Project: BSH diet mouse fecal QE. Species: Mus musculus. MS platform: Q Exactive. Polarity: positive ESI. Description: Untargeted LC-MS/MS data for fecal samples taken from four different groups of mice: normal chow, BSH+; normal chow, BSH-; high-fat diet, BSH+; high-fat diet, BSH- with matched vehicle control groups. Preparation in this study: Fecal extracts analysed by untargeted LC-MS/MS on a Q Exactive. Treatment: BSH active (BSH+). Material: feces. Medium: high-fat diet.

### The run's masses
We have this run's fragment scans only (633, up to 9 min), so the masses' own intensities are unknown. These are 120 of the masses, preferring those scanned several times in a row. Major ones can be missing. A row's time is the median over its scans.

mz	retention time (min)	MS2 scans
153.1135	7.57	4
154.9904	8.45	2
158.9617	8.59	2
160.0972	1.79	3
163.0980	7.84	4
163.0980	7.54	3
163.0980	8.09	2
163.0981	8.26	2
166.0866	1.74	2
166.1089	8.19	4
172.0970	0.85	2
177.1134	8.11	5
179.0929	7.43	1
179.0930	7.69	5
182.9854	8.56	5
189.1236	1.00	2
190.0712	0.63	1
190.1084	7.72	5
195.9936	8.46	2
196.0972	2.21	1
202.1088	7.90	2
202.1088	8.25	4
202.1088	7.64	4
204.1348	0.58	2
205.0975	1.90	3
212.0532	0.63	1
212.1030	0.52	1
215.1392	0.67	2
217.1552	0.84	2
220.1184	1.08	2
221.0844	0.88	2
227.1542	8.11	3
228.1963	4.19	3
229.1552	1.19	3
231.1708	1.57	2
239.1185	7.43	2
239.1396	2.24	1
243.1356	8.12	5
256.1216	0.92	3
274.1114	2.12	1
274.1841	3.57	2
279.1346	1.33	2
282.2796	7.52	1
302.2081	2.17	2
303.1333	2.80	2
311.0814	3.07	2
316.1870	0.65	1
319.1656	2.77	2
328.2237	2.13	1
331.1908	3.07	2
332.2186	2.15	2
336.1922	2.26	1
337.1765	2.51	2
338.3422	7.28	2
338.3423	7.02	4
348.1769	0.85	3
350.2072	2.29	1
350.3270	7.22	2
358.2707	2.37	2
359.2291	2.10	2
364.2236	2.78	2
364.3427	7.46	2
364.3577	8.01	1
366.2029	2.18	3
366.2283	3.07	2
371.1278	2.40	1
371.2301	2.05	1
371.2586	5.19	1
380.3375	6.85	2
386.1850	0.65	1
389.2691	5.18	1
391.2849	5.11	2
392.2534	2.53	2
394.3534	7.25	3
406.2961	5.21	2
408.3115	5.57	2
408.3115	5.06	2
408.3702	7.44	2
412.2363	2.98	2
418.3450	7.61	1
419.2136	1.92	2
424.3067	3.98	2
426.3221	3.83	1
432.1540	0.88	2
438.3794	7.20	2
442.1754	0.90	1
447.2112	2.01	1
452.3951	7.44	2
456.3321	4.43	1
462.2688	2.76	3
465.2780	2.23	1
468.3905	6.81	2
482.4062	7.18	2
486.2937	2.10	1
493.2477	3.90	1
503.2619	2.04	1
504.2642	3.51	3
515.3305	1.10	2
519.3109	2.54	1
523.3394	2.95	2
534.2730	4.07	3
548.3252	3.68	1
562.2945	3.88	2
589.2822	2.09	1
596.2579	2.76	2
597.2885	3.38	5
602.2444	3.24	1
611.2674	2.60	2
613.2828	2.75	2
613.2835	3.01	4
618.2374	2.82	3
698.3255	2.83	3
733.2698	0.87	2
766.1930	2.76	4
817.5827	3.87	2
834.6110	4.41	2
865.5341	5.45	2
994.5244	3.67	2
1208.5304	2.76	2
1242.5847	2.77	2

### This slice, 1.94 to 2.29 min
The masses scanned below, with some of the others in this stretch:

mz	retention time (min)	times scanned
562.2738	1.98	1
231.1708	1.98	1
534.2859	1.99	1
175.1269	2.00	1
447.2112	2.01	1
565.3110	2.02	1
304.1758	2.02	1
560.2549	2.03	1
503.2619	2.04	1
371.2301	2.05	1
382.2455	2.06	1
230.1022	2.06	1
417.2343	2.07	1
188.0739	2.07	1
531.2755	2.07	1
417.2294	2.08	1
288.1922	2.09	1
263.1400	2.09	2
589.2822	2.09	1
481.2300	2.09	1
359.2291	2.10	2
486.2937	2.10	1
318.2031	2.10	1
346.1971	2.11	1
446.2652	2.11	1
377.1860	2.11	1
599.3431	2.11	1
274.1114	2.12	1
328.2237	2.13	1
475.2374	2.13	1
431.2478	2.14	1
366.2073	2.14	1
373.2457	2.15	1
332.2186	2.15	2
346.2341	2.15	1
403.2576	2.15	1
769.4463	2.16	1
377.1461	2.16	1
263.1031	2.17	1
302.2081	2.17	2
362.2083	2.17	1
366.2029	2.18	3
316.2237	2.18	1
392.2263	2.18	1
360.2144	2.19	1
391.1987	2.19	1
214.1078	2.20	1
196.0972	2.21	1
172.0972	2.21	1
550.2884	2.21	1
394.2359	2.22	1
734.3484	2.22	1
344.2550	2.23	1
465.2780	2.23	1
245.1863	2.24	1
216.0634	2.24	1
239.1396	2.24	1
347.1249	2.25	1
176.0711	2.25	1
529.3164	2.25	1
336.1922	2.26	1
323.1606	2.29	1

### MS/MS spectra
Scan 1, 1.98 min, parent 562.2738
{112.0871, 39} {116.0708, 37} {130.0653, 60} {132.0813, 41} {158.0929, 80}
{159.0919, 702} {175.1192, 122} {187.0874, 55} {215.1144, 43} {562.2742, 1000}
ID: Best ion formula, uncertain: C24H36N9O7+. Likely class: Polypeptides.
Ranked candidates for C24H35N9O7 [M+H]+:
N=C(N)NCCCC(NC(=O)CNC(=O)C(Cc1c[nH]c2ccccc12)NC(=O)CNC(=O)C(N)CO)C(=O)O (in silico) (11%)
none of these (89%)
Peak assignments:
112.0871: C5H10N3+
116.0708: C5H10NO2+
130.0653: C9H8N+
132.0813: C9H10N+
158.0929: C6H12N3O2+
159.0919: C10H11N2+
175.1192: C6H15N4O2+
187.0874: C11H11N2O+
215.1144: C8H15N4O3+
562.2742: precursor

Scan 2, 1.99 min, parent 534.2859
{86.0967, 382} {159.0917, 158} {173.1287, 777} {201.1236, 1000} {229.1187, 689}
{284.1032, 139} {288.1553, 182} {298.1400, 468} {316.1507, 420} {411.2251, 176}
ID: Low-mass fragments fit 173.1287 C8H17N2O2+, 159.0917 C10H11N2+, 86.0967 C5H12N+. Commonly read as 159.0917 (tryptophan immonium), 86.0967 (leucine or isoleucine immonium), though other structures fit. No formula scored well. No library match.

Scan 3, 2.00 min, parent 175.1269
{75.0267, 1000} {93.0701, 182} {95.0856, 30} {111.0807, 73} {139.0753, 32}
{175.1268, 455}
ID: Likely formula C8H18N2S ([M+H]+, ion C8H19N2S+).
Peak assignments:
75.0267: C3H7S+
93.0701: C7H9+
175.1268: precursor

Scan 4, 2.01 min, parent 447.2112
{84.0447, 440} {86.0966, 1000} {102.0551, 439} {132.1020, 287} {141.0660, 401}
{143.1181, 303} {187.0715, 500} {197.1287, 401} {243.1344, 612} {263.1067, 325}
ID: Low-mass fragments fit 143.1181 C7H15N2O+, 141.0660 C6H9N2O2+, 132.1020 C6H14NO2+, 102.0551 C4H8NO2+, 86.0966 C5H12N+, 84.0447 C4H6NO+. Commonly read as 86.0966 (leucine or isoleucine immonium), 84.0447 (glutamate or glutamine fragment), though other structures fit. Ranked ion formulas (unconfirmed): C21H32N2NaO7+, score 0.20. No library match.

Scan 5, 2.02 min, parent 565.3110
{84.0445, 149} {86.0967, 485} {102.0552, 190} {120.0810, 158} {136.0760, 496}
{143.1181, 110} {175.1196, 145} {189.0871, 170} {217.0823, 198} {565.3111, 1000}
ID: Low-mass fragments fit 143.1181 C7H15N2O+, 136.0760 C8H10NO+, 120.0810 C8H10N+, 102.0552 C4H8NO2+, 86.0967 C5H12N+, 84.0445 C4H6NO+. Commonly read as 136.0760 (tyrosine immonium), 120.0810 (phenylalanine immonium), 86.0967 (leucine or isoleucine immonium), though other structures fit. No formula scored well. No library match.

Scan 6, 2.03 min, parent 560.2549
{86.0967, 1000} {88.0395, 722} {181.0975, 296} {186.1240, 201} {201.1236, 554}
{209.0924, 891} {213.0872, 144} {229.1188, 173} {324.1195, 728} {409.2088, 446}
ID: Likely formula C23H37N5O11 ([M+H]+, ion C23H38N5O11+).
Peak assignments:
86.0967: C5H12N+
88.0395: C3H6NO2+
181.0975: C9H13N2O2+
186.1240: C8H16N3O2+
201.1236: C9H17N2O3+
209.0924: C10H13N2O3+
213.0872: C9H13N2O4+
229.1188: C10H17N2O4+
324.1195: C14H18N3O6+

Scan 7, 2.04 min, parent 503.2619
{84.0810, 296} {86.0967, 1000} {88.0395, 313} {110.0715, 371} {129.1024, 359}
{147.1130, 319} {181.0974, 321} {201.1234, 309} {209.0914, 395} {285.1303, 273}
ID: Likely formula C24H34N6O6 ([M+H]+, ion C24H35N6O6+). Likely class: Polypeptides. A better scan would help confirm this.
Ranked candidates for C24H34N6O6 [M+H]+:
CC(C)C(NC(=O)C(NC(=O)C(Cc1cnc[nH]1)NC(=O)C(N)Cc1ccccc1)C(C)O)C(=O)O (in silico) (20%)
none of these (80%)
Peak assignments:
84.0810: C5H10N+
86.0967: C5H12N+
88.0395: C3H6NO2+
110.0715: C5H8N3+
129.1024: C6H13N2O+
147.1130: C6H15N2O2+
181.0974: C9H13N2O2+
201.1234: C9H17N2O3+
285.1303: C10H17N6O4+

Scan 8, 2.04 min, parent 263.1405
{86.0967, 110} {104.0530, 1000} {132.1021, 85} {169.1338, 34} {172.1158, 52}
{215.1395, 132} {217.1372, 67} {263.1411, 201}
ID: Best ion formula, uncertain: C14H19N2O3+. A better scan would help confirm this. Much of the strong signal is not assigned to this ion.

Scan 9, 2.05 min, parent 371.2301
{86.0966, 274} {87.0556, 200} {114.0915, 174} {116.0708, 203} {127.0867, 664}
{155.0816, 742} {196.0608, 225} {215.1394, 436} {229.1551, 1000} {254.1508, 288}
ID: Best ion formula, uncertain: C17H31N4O5+. Another ion of the same compound would help confirm this.
Peak assignments:
86.0966: C5H12N+
87.0556: C3H7N2O+
114.0915: C6H12NO+
116.0708: C5H10NO2+
127.0867: C6H11N2O+
155.0816: C7H11N2O2+
196.0608: C9H10NO4+
215.1394: C10H19N2O3+
229.1551: C11H21N2O3+
254.1508: C12H20N3O3+

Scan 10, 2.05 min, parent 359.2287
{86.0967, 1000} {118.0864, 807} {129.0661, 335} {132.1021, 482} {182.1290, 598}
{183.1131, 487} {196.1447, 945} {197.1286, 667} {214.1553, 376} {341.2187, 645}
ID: [M+H]+ of C16H30N4O5; a weak lead is Gln-Val-Leu, CC(C)CC(NC(=O)C(NC(=O)C(N)CCC(N)=O)C(C)C)C(=O)O or something close to it.
Ranked candidates for C16H30N4O5 [M+H]+:
Gln-Val-Leu, CC(C)CC(NC(=O)C(NC(=O)C(N)CCC(N)=O)C(C)C)C(=O)O (33%)
Gln-Val-Ile, CCC(C)C(NC(=O)C(NC(=O)C(N)CCC(N)=O)C(C)C)C(=O)O (12%)
none of these (55%)
Peak assignments:
86.0967: C5H12N+
118.0864: C5H12NO2+
129.0661: C5H9N2O2+
132.1021: C6H14NO2+
182.1290: C9H16N3O+
183.1131: C9H15N2O2+
196.1447: C10H18N3O+
197.1286: C10H17N2O2+
214.1553: C10H20N3O2+
341.2187: C16H29N4O4+ (H2O lost)

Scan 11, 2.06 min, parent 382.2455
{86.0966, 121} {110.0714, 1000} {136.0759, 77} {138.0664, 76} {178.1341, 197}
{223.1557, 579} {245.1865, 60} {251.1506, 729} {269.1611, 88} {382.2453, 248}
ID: Likely formula C18H31N5O4 ([M+H]+, ion C18H32N5O4+). Likely class: Polypeptides.
Ranked candidates for C18H31N5O4 [M+H]+:
CC(C)CC(N)C(=O)NC(Cc1cnc[nH]1)C(=O)NC(CC(C)C)C(=O)O (15%)
CCC(C)C(NC(=O)C(Cc1cnc[nH]1)NC(=O)C(N)CC(C)C)C(=O)O (9%)
CCC(C)C(N)C(=O)NC(Cc1cnc[nH]1)C(=O)NC(CC(C)C)C(=O)O (5%)
CCC(C)C(N)C(=O)NC(Cc1cnc[nH]1)C(=O)NC(C(=O)O)C(C)CC (4%)
none of these (67%)
Peak assignments:
86.0966: C5H12N+
110.0714: C5H8N3+
136.0759: C8H10NO+
138.0664: C6H8N3O+
178.1341: C10H16N3+
223.1557: C11H19N4O+
245.1865: C12H25N2O3+
251.1506: C12H19N4O2+
269.1611: C12H21N4O3+
382.2453: precursor

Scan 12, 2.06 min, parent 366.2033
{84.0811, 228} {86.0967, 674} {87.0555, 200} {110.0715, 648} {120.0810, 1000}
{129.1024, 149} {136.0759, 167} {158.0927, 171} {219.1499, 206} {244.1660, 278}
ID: Likely formula C18H27N3O5 ([M+H]+, ion C18H28N3O5+). A better scan would help confirm this.
Peak assignments:
84.0811: C5H10N+
86.0967: C5H12N+
87.0555: C3H7N2O+
110.0715: C5H8N3+
120.0810: C8H10N+
129.1024: C6H13N2O+
136.0759: C8H10NO+
158.0927: C6H12N3O2+
219.1499: C13H19N2O+
244.1660: C11H22N3O3+

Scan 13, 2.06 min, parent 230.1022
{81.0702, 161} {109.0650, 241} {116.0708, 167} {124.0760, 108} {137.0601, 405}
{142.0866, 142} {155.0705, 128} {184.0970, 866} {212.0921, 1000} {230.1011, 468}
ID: Tentatively the lipid FA 8:2;O2 amide of glycine (C10H15NO5, [M+H]+).
Peak assignments:
81.0702: C6H9+
109.0650: C7H9O+
116.0708: C5H10NO2+
124.0760: C7H10NO+
137.0601: C8H9O2+ (C2H7NO3 lost)
142.0866: C7H12NO2+ (C3H4O3 lost)
155.0705: C8H11O3+ (C2H5NO2 lost)
184.0970: C9H14NO3+ (CH2O2 lost)
212.0921: C10H14NO4+ (H2O lost)
230.1011: precursor

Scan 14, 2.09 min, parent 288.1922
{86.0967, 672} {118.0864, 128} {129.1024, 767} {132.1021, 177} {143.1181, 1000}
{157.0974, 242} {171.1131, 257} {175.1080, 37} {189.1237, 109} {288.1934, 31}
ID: Likely formula C13H25N3O4 ([M+H]+, ion C13H26N3O4+).
Ranked candidates for C13H25N3O4 [M+H]+:
Gly-Val-Leu, CC(C)CC(NC(=O)C(NC(=O)CN)C(C)C)C(=O)O (10%)
Gly-Leu-Val, CC(C)CC(NC(=O)CN)C(=O)NC(C(=O)O)C(C)C (8%)
Leu-Gly-Val, CC(C)CC(N)C(=O)NCC(=O)NC(C(=O)O)C(C)C (7%)
Gly-Ile-Val, CCC(C)C(NC(=O)CN)C(=O)NC(C(=O)O)C(C)C (6%)
Gly-Val-Ile, CCC(C)C(NC(=O)C(NC(=O)CN)C(C)C)C(=O)O (5%)
none of these (64%)
Peak assignments:
86.0967: C5H12N+
118.0864: C5H12NO2+
129.1024: C6H13N2O+
132.1021: C6H14NO2+
143.1181: C7H15N2O+
157.0974: C7H13N2O2+
171.1131: C8H15N2O2+
189.1237: C8H17N2O3+ (C5H9NO lost)
288.1934: precursor

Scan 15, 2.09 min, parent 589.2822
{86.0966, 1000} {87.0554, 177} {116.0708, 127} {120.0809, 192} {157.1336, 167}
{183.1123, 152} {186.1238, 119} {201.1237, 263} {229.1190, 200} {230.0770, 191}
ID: Best ion formula, uncertain: C24H41N6O11+. The call may need more than this one scan.
Peak assignments:
86.0966: C5H12N+
87.0554: C3H7N2O+
116.0708: C5H10NO2+
120.0809: C8H10N+
157.1336: C8H17N2O+
183.1123: C9H15N2O2+
186.1238: C8H16N3O2+
201.1237: C9H17N2O3+
230.0770: C8H12N3O5+

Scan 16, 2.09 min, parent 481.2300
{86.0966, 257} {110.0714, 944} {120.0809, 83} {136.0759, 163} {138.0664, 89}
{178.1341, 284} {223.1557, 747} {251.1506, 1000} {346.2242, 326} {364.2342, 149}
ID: Low-mass fragments fit 138.0664 C6H8N3O+, 136.0759 C8H10NO+, 120.0809 C8H10N+, 110.0714 C5H8N3+, 86.0966 C5H12N+. Commonly read as 136.0759 (tyrosine immonium), 110.0714 (histidine immonium), 86.0966 (leucine or isoleucine immonium), though other structures fit. Ranked ion formulas (unconfirmed): C22H33N4O8+, score 0.14. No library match.

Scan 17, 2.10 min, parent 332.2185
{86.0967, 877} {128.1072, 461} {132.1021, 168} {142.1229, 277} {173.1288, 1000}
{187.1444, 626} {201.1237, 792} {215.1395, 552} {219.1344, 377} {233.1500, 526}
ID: Likely formula C15H29N3O5 ([M+H]+, ion C15H30N3O5+). Likely class: Polypeptides.
Ranked candidates for C15H29N3O5 [M+H]+:
Val-Thr-Ile, CCC(C)C(NC(=O)C(NC(=O)C(N)C(C)C)C(C)O)C(=O)O (8%)
Val-Thr-Leu, CC(C)CC(NC(=O)C(NC(=O)C(N)C(C)C)C(C)O)C(=O)O (6%)
none of these (86%)
Peak assignments:
86.0967: C5H12N+
128.1072: C7H14NO+
132.1021: C6H14NO2+
142.1229: C8H16NO+
173.1288: C8H17N2O2+
187.1444: C9H19N2O2+
201.1237: C9H17N2O3+
215.1395: C10H19N2O3+
219.1344: C9H19N2O4+
233.1500: C10H21N2O4+ (C5H9NO lost)

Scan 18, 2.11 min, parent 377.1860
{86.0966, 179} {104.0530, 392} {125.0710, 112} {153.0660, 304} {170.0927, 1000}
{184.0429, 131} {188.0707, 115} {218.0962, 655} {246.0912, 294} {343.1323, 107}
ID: Ranked ion formulas (unconfirmed): C15H29N4O5S+, score 0.63. Top candidate: [M+H]+ of C15H28N4O5S. If C15H29N4O5S+: fragment formulas: 246.0912 C9H16N3O3S+, 218.0962 C8H16N3O2S+, 188.0707 C11H10NO2+, 184.0429 C8H10NO2S+, 170.0927 C7H12N3O2+, 153.0660 C7H9N2O2+, 125.0710 C6H9N2O+, 104.0530 C4H10NS+, 86.0966 C5H12N+. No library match.

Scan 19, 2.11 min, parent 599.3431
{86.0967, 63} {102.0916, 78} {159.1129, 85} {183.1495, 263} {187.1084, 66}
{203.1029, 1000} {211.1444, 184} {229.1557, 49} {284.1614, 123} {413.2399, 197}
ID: Likely formula C27H46N6O9 ([M+H]+, ion C27H47N6O9+). Likely class: Polypeptides.
Peak assignments:
86.0967: C5H12N+
102.0916: C5H12NO+
159.1129: C7H15N2O2+
183.1495: C10H19N2O+
187.1084: C8H15N2O3+
203.1029: C8H15N2O4+
211.1444: C11H19N2O2+
229.1557: C11H21N2O3+
284.1614: C13H22N3O4+
413.2399: C19H33N4O6+

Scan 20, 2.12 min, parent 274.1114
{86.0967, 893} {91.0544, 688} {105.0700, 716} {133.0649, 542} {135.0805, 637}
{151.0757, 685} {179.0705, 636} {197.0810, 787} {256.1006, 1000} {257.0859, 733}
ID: The ion is C12H20NO4S+.
Peak assignments:
86.0967: C5H12N+
91.0544: C7H7+
105.0700: C8H9+
133.0649: C9H9O+
135.0805: C9H11O+
151.0757: C9H11O2+
179.0705: C10H11O3+
197.0810: C10H13O4+ (C2H7NS lost)
256.1006: C12H18NO3S+ (H2O lost)

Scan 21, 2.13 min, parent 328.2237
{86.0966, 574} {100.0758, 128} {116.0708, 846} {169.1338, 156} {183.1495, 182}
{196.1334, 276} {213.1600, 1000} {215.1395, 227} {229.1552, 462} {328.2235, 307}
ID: Likely formula C16H29N3O4 ([M+H]+, ion C16H30N3O4+). Likely class: Carboxylic acids and derivatives.
Ranked candidates for C16H29N3O4 [M+H]+:
Val-Leu-Pro, CC(C)CC(NC(=O)C(N)C(C)C)C(=O)N1CCCC1C(=O)O (15%)
Val-Ile-Pro, CCC(C)C(NC(=O)C(N)C(C)C)C(=O)N1CCCC1C(=O)O (10%)
Ile-Val-Pro, CCC(C)C(N)C(=O)NC(C(=O)N1CCCC1C(=O)O)C(C)C (5%)
Leu-Val-Pro, CC(C)CC(N)C(=O)NC(C(=O)N1CCCC1C(=O)O)C(C)C (5%)
none of these (65%)
Peak assignments:
86.0966: C5H12N+
100.0758: C5H10NO+
116.0708: C5H10NO2+
169.1338: C9H17N2O+
183.1495: C10H19N2O+
196.1334: C11H18NO2+
213.1600: C11H21N2O2+
215.1395: C10H19N2O3+
229.1552: C11H21N2O3+ (C5H9NO lost)
328.2235: precursor

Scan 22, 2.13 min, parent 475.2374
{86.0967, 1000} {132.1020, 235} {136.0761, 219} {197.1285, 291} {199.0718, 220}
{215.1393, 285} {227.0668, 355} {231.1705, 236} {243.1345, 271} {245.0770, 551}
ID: Low-mass fragments fit 136.0761 C8H10NO+, 132.1020 C6H14NO2+, 86.0967 C5H12N+. Commonly read as 136.0761 (tyrosine immonium), 86.0967 (leucine or isoleucine immonium), though other structures fit. No formula scored well. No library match.

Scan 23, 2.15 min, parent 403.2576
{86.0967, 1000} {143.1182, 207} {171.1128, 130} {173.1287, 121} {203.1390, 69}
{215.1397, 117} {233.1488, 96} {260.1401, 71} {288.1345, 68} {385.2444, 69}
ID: Likely formula C18H34N4O6 ([M+H]+, ion C18H35N4O6+). Likely class: Polypeptides.
Peak assignments:
86.0967: C5H12N+
143.1182: C7H15N2O+
171.1128: C8H15N2O2+
173.1287: C8H17N2O2+
203.1390: C9H19N2O3+
215.1397: C10H19N2O3+
385.2444: C18H33N4O5+ (H2O lost)

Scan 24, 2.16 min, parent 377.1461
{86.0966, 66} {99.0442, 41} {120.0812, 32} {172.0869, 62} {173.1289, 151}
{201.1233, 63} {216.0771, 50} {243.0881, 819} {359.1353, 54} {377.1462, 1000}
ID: Formula C17H20N4O6, ion [M+H]+. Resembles Riboflavin (Cc1cc2nc3c(O)nc(=O)nc-3n(CC(O)C(O)C(O)CO)c2cc1C) but not peak for peak; possibly an isomer. Compound class: Organoheterocyclic compounds > Pteridines and derivatives.
Peak assignments:
99.0442: C5H7O2+
172.0869: C10H10N3+
216.0771: C11H10N3O2+
243.0881: C12H11N4O2+
359.1353: C17H19N4O5+ (H2O lost)
377.1462: precursor

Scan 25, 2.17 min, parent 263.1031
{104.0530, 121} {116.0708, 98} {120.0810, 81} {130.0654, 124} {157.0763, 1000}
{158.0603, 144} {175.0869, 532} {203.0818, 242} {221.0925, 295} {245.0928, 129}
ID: Likely formula C13H14N2O4 ([M+H]+, ion C13H15N2O4+). Likely class: Indoles and derivatives.
Ranked candidates for C13H14N2O4 [M+H]+:
CC(=O)N1C(C(=O)O)CC2(O)c3ccccc3NC12 (40%)
2-acetamido-3-(2-oxo-1,3-dihydroindol-3-yl)propanoic acid, CC(=O)NC(CC1C(=O)Nc2ccccc21)C(=O)O (16%)
none of these (44%)
Peak assignments:
116.0708: C5H10NO2+
120.0810: C8H10N+
130.0654: C9H8N+
157.0763: C10H9N2+
158.0603: C10H8NO+
175.0869: C10H11N2O+ (C3H4O3 lost)
203.0818: C11H11N2O2+ (C2H4O2 lost)
221.0925: C11H13N2O3+ (C2H2O lost)
245.0928: C13H13N2O3+ (H2O lost)

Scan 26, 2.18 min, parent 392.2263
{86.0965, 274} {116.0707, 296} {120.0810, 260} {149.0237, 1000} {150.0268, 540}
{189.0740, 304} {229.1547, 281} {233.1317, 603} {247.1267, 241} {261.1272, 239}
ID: Low-mass fragments fit 120.0810 C8H10N+, 116.0707 C5H10NO2+, 86.0965 C5H12N+. Commonly read as 120.0810 (phenylalanine immonium), 86.0965 (leucine or isoleucine immonium), though other structures fit. No formula scored well. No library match.

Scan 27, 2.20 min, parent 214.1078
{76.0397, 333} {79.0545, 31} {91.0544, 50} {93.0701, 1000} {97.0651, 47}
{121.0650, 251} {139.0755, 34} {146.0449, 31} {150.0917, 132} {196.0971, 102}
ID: Likely formula C10H15NO4 ([M+H]+, ion C10H16NO4+). Likely class: Carboxylic acids and derivatives.
Peak assignments:
76.0397: C2H6NO2+
91.0544: C7H7+
93.0701: C7H9+
97.0651: C6H9O+
121.0650: C8H9O+ (C2H7NO3 lost)
150.0917: C9H12NO+ (CH2O2 + H2O lost)
196.0971: C10H14NO3+ (H2O lost)

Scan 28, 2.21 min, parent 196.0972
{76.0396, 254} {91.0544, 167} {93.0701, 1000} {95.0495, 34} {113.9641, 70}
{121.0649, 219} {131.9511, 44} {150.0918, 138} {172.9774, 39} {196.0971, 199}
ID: Appears at about the same time as scan 27, and together they fit one molecule, C10H15NO4, as [M+H]+ there and [M+H-H2O]+ here. Without that clue: Tentatively the lipid FA 8:3 amide of glycine (C10H13NO3, [M+H]+).
Peak assignments:
76.0396: C2H6NO2+
91.0544: C7H7+
93.0701: C7H9+
121.0649: C8H9O+ (C2H5NO2 lost)
150.0918: C9H12NO+ (CH2O2 lost)
196.0971: precursor

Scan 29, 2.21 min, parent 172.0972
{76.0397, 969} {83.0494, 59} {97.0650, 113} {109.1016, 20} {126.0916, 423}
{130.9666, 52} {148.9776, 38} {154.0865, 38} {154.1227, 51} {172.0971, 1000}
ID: Likely formula C8H13NO3 ([M+H]+, ion C8H14NO3+). Likely class: Carboxylic acids and derivatives.
Peak assignments:
76.0397: C2H6NO2+ (C6H8O lost)
83.0494: C5H7O+ (C3H7NO2 lost)
97.0650: C6H9O+ (C2H5NO2 lost)
126.0916: C7H12NO+ (CH2O2 lost)
172.0971: precursor

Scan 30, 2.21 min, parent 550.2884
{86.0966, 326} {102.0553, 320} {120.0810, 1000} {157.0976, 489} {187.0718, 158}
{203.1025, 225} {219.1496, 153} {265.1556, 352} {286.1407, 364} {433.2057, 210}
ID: Likely formula C26H39N5O8 ([M+H]+, ion C26H40N5O8+).
Ranked candidates for C26H39N5O8 [M+H]+:
CC(C)CC(NC(N)=O)C(=O)NC(CCC(=O)O)C(=O)NC(Cc1ccccc1)C(=O)NC(C(=O)O)C(C)C (in silico) (11%)
none of these (89%)
Peak assignments:
86.0966: C5H12N+
102.0553: C4H8NO2+
120.0810: C8H10N+
157.0976: C7H13N2O2+
187.0718: C7H11N2O4+
203.1025: C8H15N2O4+
219.1496: C13H19N2O+
265.1556: C14H21N2O3+
286.1407: C12H20N3O5+

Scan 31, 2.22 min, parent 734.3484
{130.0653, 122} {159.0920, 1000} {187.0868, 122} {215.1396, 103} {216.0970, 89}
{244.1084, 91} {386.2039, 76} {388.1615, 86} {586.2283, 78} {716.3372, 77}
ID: Likely formula C32H47N9O11 ([M+H]+, ion C32H48N9O11+). Likely class: Polypeptides.
Peak assignments:
130.0653: C9H8N+
159.0920: C10H11N2+
187.0868: C11H11N2O+
215.1396: C10H19N2O3+
244.1084: C13H14N3O2+
716.3372: C32H46N9O10+ (H2O lost)

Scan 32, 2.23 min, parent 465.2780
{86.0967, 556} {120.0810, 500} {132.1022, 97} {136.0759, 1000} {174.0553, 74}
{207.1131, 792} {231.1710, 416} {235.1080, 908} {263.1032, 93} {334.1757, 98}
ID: Low-mass fragments fit 136.0759 C8H10NO+, 132.1022 C6H14NO2+, 120.0810 C8H10N+, 86.0967 C5H12N+. Commonly read as 136.0759 (tyrosine immonium), 120.0810 (phenylalanine immonium), 86.0967 (leucine or isoleucine immonium), though other structures fit. Ranked ion formulas (unconfirmed): C25H41N2O4S+, score 0.33. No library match.

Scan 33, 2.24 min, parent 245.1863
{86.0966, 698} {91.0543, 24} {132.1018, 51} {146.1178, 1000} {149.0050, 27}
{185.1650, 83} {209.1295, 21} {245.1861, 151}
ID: Likely formula C12H24N2O3 ([M+H]+, ion C12H25N2O3+). Likely class: Carboxylic acids and derivatives.
Ranked candidates for C12H24N2O3 [M+H]+:
COC(=O)C(CC(C)C)NC(=O)C(N)C(C)C (12%)
none of these (88%)
Peak assignments:
86.0966: C5H12N+
132.1018: C6H14NO2+
146.1178: C7H16NO2+ (C5H9NO lost)
185.1650: C10H21N2O+ (C2H4O2 lost)
245.1861: precursor

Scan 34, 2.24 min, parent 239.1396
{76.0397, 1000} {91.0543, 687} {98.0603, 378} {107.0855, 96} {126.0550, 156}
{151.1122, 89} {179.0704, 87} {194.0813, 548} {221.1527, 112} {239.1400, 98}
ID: Best ion formula, uncertain: C12H19N2O3+. A better scan would help confirm this.
Ranked candidates for C12H18N2O3 [M+H]+:
CC(=O)NC(CCCCn1cccc1)C(=O)O (in silico) (8%)
CC(=O)c1cccn1CCCCC(N)C(=O)O (in silico) (3%)
none of these (89%)
Peak assignments:
76.0397: C2H6NO2+
91.0543: C7H7+
98.0603: C5H8NO+
107.0855: C8H11+
126.0550: C6H8NO2+
151.1122: C10H15O+ (C2H4N2O2 lost)
179.0704: C10H11O3+ (C2H8N2 lost)
194.0813: C10H12NO3+ (C2H7N lost)
239.1400: precursor

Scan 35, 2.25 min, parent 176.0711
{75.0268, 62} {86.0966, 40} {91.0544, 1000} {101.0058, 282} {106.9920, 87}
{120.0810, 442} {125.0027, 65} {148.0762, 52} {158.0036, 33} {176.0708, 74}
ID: The ion is C10H10NO2+.
Ranked candidates:
Phenylacetylglycine, O=C(O)CNC(=O)Cc1ccccc1 as [M+H-H2O]+ (23%)
2-benzyl-1,2-oxazol-5-one, O=c1ccn(Cc2ccccc2)o1 as [M+H]+ (3%)
none of these (74%)
Peak assignments:
91.0544: C7H7+ (C3H3NO2 lost)
120.0810: C8H10N+ (C2O2 lost)
148.0762: C9H10NO+ (CO lost)
176.0708: precursor

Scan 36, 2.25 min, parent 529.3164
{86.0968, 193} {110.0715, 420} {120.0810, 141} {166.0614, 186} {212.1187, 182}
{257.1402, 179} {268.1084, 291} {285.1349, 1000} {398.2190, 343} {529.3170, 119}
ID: Low-mass fragments fit 120.0810 C8H10N+, 110.0715 C5H8N3+, 86.0968 C5H12N+. Commonly read as 110.0715 (histidine immonium), 86.0968 (leucine or isoleucine immonium), though other structures fit. No formula scored well. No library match.

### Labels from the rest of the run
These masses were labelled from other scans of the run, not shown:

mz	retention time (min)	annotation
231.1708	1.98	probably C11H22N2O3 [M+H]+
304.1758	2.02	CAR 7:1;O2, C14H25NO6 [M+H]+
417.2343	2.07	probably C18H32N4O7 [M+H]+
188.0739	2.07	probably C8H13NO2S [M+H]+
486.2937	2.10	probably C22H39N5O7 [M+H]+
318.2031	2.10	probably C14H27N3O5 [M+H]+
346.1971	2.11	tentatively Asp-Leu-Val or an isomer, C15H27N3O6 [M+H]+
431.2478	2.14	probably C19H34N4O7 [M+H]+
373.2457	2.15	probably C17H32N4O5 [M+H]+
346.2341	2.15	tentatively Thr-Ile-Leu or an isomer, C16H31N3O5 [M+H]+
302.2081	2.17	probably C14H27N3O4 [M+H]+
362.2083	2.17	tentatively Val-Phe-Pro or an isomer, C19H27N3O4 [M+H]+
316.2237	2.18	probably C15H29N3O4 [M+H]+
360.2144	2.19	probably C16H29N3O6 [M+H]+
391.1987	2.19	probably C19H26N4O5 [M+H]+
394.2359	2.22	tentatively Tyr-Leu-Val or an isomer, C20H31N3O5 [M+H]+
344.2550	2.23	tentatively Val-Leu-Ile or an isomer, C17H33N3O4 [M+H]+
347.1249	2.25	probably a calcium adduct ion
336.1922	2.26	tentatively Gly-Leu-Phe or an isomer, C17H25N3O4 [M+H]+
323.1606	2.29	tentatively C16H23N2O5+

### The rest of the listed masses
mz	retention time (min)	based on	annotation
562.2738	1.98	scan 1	tentatively C24H36N9O7+
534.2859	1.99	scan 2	unknown
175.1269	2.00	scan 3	probably C8H18N2S [M+H]+
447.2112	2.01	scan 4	unknown
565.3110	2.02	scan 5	unknown
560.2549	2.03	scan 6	probably C23H37N5O11 [M+H]+
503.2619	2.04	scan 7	probably C24H34N6O6 [M+H]+
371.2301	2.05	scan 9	tentatively C17H31N4O5+
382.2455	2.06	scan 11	probably C18H31N5O4 [M+H]+
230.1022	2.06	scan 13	tentatively FA 8:2;O2 amide of glycine, C10H15NO5 [M+H]+
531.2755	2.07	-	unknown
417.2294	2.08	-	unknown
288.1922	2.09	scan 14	probably C13H25N3O4 [M+H]+
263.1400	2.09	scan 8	tentatively C14H19N2O3+ (the spectrum may be mixed)
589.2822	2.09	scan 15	tentatively C24H41N6O11+
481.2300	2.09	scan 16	unknown
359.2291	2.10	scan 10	tentatively Gln-Val-Leu or an isomer, C16H30N4O5 [M+H]+
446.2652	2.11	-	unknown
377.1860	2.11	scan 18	unknown
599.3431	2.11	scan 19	probably C27H46N6O9 [M+H]+
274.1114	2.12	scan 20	C12H20NO4S+
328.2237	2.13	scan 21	probably C16H29N3O4 [M+H]+
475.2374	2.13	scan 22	unknown
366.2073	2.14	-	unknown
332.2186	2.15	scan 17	probably C15H29N3O5 [M+H]+
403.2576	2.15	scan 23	probably C18H34N4O6 [M+H]+
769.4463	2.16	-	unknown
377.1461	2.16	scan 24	tentatively Riboflavin or an isomer, C17H20N4O6 [M+H]+
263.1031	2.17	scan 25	probably C13H14N2O4 [M+H]+
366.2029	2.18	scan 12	probably C18H27N3O5 [M+H]+
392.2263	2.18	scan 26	unknown
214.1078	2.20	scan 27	probably C10H15NO4 [M+H]+
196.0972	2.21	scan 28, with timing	tentatively FA 8:3 amide of glycine, C10H13NO3 [M+H]+, though it may just be [M+H-H2O]+ of the molecule that gives 214.1078 (C10H15NO4)
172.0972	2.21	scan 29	probably C8H13NO3 [M+H]+
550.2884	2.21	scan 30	probably C26H39N5O8 [M+H]+
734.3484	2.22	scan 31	probably C32H47N9O11 [M+H]+
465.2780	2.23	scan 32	unknown
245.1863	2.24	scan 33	probably C12H24N2O3 [M+H]+
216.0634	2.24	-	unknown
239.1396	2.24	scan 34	tentatively C12H19N2O3+
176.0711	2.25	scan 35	C10H10NO2+
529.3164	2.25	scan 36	unknown